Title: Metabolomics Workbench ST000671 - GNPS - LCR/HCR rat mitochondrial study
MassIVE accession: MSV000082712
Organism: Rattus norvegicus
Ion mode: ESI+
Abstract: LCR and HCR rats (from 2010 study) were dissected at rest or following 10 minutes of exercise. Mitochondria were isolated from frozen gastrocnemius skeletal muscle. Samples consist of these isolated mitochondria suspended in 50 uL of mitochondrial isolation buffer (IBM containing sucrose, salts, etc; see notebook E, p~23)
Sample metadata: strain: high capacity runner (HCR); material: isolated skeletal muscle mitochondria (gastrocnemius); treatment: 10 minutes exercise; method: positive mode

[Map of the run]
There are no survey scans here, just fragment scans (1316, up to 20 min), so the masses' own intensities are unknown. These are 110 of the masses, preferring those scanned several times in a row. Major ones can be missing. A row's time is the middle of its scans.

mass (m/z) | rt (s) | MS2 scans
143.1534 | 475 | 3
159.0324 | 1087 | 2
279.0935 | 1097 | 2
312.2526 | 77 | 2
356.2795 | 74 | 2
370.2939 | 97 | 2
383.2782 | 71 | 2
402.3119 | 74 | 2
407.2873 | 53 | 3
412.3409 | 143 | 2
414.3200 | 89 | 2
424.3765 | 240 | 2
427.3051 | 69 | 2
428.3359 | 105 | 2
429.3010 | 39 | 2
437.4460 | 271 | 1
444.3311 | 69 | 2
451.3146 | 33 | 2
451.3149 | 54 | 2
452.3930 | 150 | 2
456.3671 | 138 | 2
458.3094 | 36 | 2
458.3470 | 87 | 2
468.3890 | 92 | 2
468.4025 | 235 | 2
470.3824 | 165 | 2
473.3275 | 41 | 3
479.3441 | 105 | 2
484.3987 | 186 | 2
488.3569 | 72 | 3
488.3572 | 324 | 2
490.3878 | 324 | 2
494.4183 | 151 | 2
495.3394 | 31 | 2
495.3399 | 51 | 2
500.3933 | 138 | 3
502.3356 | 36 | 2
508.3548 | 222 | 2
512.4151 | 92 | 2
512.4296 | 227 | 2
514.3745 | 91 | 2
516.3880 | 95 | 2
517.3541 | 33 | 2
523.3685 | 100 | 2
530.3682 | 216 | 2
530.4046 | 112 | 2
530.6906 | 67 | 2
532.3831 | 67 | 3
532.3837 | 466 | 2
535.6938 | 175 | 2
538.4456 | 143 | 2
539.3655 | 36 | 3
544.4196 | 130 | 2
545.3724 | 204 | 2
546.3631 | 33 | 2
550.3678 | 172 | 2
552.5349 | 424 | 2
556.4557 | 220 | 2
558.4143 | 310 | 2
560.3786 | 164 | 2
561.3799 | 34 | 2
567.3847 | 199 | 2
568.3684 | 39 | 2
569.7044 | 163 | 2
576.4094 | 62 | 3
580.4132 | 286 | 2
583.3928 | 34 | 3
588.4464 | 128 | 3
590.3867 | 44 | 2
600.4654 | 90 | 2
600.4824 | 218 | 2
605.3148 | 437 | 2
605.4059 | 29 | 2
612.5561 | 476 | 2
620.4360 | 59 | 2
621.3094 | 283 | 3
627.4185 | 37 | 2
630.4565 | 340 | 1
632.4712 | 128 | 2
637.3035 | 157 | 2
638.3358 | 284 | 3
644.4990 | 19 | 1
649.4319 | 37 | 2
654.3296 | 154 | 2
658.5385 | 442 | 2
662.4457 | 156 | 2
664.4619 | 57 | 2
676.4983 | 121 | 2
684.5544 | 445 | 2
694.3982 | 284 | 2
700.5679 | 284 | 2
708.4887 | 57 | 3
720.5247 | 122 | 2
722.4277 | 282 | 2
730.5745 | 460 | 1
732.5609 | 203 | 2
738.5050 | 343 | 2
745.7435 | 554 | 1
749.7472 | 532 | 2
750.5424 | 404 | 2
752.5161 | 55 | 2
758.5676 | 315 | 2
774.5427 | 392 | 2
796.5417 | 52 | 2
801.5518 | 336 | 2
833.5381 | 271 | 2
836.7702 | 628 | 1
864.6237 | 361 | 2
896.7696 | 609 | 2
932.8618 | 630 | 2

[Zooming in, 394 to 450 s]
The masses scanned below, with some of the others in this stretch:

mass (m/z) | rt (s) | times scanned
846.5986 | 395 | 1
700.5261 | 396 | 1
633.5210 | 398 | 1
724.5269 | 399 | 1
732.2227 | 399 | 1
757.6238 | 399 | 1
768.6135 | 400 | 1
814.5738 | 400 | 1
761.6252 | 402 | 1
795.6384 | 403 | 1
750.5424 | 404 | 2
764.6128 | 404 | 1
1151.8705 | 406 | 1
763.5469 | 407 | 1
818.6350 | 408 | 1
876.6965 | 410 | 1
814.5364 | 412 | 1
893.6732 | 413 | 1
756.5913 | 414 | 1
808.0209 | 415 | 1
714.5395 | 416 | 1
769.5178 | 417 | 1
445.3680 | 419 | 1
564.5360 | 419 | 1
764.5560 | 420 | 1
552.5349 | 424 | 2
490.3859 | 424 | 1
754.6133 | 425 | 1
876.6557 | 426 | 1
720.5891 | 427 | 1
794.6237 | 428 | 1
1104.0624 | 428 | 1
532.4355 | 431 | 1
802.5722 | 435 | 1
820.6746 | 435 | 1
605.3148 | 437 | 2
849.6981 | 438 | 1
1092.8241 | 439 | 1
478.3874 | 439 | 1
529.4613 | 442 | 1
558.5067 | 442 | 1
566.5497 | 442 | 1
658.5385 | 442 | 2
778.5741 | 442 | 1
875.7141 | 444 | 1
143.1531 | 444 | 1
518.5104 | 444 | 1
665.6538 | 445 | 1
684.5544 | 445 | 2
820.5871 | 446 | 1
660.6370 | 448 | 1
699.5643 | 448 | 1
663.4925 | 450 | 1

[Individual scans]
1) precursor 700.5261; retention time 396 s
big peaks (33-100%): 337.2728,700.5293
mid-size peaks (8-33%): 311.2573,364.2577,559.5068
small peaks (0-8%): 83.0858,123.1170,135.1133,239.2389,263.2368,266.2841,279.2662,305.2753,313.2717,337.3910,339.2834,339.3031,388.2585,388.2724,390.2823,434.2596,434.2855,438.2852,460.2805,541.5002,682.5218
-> A weak lead: PE O-34:3, C39H74NO7P, [M+H]+.
Fragment ions: 700.5293 C39H75NO7P+ (precursor); 559.5068 C37H67O3+ loss of C2H8NO4P; 460.2805 C23H43NO6P+; 337.2728 C21H37O3+; 313.2717 C19H37O3+; 311.2573 C19H35O3+; 266.2841 C18H36N+

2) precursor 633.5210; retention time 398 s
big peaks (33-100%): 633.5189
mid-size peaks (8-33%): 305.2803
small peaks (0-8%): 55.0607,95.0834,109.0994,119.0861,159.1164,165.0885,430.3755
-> Small ions: 159.1164 C12H15+, 119.0861 C9H11+. No formula scored well. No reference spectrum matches.

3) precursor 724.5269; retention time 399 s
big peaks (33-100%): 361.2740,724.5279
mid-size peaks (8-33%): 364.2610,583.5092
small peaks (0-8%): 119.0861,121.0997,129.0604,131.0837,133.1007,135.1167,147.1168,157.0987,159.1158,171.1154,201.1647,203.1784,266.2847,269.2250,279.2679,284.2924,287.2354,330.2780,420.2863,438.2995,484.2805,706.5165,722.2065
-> A weak lead: PE O-36:5, C41H74NO7P, [M+H]+.
Fragment ions: 724.5279 C41H75NO7P+ (precursor); 706.5165 C41H73NO6P+ loss of H2O; 583.5092 C39H67O3+ loss of C2H8NO4P; 484.2805 C25H43NO6P+; 361.2740 C23H37O3+; 279.2679 C19H35O+; 266.2847 C18H36N+; 203.1784 C15H23+

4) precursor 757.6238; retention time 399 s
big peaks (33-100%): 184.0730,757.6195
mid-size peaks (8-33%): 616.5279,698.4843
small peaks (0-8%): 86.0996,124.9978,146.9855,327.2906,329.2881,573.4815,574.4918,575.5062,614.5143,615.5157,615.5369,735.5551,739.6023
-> Likely the lipid SM 38:2;O2 (C43H85N2O6P, [M+H]+).
Fragment ions: 757.6195 C43H86N2O6P+ (precursor); 184.0730 C5H15NO4P+

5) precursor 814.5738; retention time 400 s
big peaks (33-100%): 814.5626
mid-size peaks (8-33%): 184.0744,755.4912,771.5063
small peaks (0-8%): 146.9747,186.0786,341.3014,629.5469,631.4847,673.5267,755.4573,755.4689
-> Best ion formula, uncertain: C46H82NNaO7P+.

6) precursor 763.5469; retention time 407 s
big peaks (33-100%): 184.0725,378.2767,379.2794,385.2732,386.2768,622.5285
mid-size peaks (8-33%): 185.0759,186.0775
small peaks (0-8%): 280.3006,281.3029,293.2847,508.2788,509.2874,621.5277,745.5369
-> Best ion formula, uncertain: C44H77NO7P+. The selected precursor is its M+1 isotope peak.

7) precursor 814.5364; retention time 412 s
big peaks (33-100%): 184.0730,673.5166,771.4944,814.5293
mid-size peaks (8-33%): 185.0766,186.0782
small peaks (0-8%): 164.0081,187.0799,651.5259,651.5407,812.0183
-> Best ion formula, uncertain: C45H78NNaO8P+.
Fragment ions: 814.5293 C45H78NNaO8P+ (precursor); 771.4944 C43H73NaO8P+ loss of C2H5N; 164.0081 C2H8NNaO4P+

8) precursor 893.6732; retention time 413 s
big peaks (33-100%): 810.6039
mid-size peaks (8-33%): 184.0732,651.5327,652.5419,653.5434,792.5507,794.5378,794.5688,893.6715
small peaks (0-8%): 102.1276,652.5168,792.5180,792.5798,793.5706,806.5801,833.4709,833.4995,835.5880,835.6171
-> Best ion formula, uncertain: C51H94N2O8P+.
Fragment ions: 893.6715 C51H94N2O8P+ (precursor); 835.6171 C49H88O8P+ loss of C2H6N2; 794.5688 C45H81NO8P+ loss of C6H13N; 793.5706 C46H82O8P+ loss of C5H12N2; 792.5507 C45H79NO8P+ loss of C6H15N; 652.5419 C39H75NO4P+; 184.0732 C5H15NO4P+

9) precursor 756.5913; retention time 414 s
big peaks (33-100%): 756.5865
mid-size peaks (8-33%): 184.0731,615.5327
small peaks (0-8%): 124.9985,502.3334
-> Best ion formula, uncertain: C43H83NO7P+. This scan alone may not settle the call.
Fragment ions: 756.5865 C43H83NO7P+ (precursor); 615.5327 C40H71O4+; 184.0731 C5H15NO4P+

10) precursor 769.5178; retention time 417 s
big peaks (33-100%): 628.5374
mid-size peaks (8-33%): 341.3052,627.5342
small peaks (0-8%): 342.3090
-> Best ion formula, uncertain: C44H75NaO7P+. This ion alone may not settle the call.

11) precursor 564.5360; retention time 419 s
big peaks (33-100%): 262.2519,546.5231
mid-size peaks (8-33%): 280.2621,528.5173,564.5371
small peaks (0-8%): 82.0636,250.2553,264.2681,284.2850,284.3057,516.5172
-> A weak lead: Cer 36:2;O2, C36H69NO3, [M+H]+.
Fragment ions: 564.5371 C36H70NO3+ (precursor); 546.5231 C36H68NO2+ loss of H2O; 280.2621 C18H34NO+; 262.2519 C18H32N+

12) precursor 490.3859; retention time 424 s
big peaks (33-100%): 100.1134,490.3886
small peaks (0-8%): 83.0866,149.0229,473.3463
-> Best ion formula, uncertain: C30H52NO4+. This scan alone may not settle the call.

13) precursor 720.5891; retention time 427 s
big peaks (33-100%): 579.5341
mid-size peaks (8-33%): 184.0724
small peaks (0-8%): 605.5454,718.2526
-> Likely the lipid PC O-32:0 (C40H82NO7P, [M+H]+). This scan alone may not settle the call.
Fragment ions: 579.5341 C37H71O4+; 184.0724 C5H15NO4P+

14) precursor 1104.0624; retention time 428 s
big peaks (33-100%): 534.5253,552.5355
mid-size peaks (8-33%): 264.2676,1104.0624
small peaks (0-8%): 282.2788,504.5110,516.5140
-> Best ion formula, uncertain: C70H139N2O6+. Some main peaks are unassigned, so the spectrum may be mixed.

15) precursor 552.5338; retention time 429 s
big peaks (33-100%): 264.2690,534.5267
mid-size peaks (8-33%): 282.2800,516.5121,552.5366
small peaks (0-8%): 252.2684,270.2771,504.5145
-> Fragments are those of a ceramide. Mass fits Cer 18:1;O2/17:0, C35H69NO3, as [M+H]+. Double-bond positions are not determined.
Fragment ions: 552.5366 C35H70NO3+ (precursor); 534.5267 C35H68NO2+ loss of H2O; 516.5121 C35H66NO+ loss of 2 H2O; 504.5145 C34H66NO+ loss of CH4O2; 282.2800 C18H36NO+; 264.2690 C18H34N+; 252.2684 C17H34N+

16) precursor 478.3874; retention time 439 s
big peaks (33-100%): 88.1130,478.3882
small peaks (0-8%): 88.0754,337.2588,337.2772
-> Ion formula C29H52NO4+; adduct and structure open. This scan alone may not settle the call.

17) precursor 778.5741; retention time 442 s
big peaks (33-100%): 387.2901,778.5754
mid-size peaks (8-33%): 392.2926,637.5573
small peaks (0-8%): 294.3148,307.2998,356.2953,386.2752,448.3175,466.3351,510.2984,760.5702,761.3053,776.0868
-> A weak lead: PE O-40:6, C45H80NO7P, [M+H]+.
Fragment ions: 778.5754 C45H81NO7P+ (precursor); 637.5573 C43H73O3+ loss of C2H8NO4P; 510.2984 C27H45NO6P+; 387.2901 C25H39O3+

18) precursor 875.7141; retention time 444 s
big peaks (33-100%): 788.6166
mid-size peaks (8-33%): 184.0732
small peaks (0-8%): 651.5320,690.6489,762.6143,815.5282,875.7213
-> A weak lead: PC 41:1, C49H96NO8P, [M+NH4]+.
Fragment ions: 875.7213 C49H100N2O8P+ (precursor); 788.6166 C44H87NO8P+ loss of C5H13N; 184.0732 C5H15NO4P+

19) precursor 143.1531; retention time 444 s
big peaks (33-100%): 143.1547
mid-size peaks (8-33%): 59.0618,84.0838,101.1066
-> C8H19N2+; most likely C8H18N2 as [M+H]+. No structure assigned.

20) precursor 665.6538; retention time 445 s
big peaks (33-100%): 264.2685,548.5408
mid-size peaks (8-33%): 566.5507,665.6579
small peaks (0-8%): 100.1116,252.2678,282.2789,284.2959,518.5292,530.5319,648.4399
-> Likely the lipid Cer 42:2;O2 (C42H81NO3, [M+NH4]+).
Fragment ions: 665.6579 C42H85N2O3+ (precursor); 566.5507 C36H72NO3+ loss of C6H13N; 548.5408 C36H70NO2+ loss of C6H15NO; 282.2789 C18H36NO+; 264.2685 C18H34N+

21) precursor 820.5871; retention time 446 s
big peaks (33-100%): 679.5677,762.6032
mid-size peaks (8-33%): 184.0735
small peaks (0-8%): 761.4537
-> Best ion formula, uncertain: C47H83NO8P+.
Fragment ions: 679.5677 C45H75O4+ loss of C2H8NO4P; 184.0735 C5H15NO4P+

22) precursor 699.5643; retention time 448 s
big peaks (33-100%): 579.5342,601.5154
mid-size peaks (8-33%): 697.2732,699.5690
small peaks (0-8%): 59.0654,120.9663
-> Best ion formula, uncertain: C43H75N2O5+. This ion alone may not settle the call.
Fragment ions: 699.5690 C43H75N2O5+ (precursor); 601.5154 C39H69O4+ loss of C4H6N2O; 579.5342 C37H71O4+ loss of C6H4N2O

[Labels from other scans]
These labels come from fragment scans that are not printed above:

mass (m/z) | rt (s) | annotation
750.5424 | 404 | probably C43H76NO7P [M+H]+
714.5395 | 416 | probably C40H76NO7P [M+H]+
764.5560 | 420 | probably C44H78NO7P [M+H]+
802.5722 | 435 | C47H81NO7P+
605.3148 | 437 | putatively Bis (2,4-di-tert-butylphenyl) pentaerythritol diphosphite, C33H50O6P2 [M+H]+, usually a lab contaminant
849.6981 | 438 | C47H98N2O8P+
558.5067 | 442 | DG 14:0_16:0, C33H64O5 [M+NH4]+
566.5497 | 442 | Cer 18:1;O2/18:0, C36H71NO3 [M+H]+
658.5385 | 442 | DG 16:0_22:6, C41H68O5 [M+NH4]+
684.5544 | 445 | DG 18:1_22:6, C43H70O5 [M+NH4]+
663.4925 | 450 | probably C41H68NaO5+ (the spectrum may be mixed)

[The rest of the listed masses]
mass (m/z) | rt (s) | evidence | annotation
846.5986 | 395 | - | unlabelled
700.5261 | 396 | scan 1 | tentatively PE O-34:3, C39H74NO7P [M+H]+
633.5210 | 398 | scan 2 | unlabelled
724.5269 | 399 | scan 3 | tentatively PE O-36:5, C41H74NO7P [M+H]+
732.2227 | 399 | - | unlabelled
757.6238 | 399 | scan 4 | likely SM 38:2;O2, C43H85N2O6P [M+H]+
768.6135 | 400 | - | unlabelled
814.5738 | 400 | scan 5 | tentatively C46H82NNaO7P+
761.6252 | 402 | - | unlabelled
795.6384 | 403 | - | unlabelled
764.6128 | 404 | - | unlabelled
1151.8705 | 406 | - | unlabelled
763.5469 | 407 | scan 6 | perhaps an isotope peak of C44H77NO7P+
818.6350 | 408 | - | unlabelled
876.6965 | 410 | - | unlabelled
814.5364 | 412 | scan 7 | tentatively C45H78NNaO8P+
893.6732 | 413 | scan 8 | tentatively C51H94N2O8P+
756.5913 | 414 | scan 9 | tentatively C43H83NO7P+
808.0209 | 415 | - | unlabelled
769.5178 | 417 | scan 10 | tentatively C44H75NaO7P+
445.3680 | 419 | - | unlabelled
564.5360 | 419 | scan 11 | tentatively Cer 36:2;O2, C36H69NO3 [M+H]+
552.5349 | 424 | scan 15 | Cer 18:1;O2/17:0, C35H69NO3 [M+H]+
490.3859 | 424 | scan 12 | tentatively C30H52NO4+
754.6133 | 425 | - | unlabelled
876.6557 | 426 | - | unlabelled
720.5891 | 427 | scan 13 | likely PC O-32:0, C40H82NO7P [M+H]+
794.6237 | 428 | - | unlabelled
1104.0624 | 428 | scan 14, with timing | probably [2M+H]+ of the molecule that gives 552.5349 (Cer 18:1;O2/17:0)
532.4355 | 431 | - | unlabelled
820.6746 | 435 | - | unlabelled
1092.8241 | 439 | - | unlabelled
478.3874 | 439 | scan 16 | probably C29H52NO4+
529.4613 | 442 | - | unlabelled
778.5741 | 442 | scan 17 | tentatively PE O-40:6, C45H80NO7P [M+H]+
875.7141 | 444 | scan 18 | tentatively PC 41:1, C49H96NO8P [M+NH4]+
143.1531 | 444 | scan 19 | probably C8H18N2 [M+H]+
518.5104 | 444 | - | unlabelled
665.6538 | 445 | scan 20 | likely Cer 42:2;O2, C42H81NO3 [M+NH4]+
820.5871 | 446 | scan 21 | tentatively C47H83NO8P+
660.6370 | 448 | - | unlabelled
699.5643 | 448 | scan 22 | tentatively C43H75N2O5+

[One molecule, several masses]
- At 424 s, 2 masses probably come from one molecule, Cer 18:1;O2/17:0 (C35H69NO3): 552.5349 [M+H]+ and 1104.0624 [2M+H]+.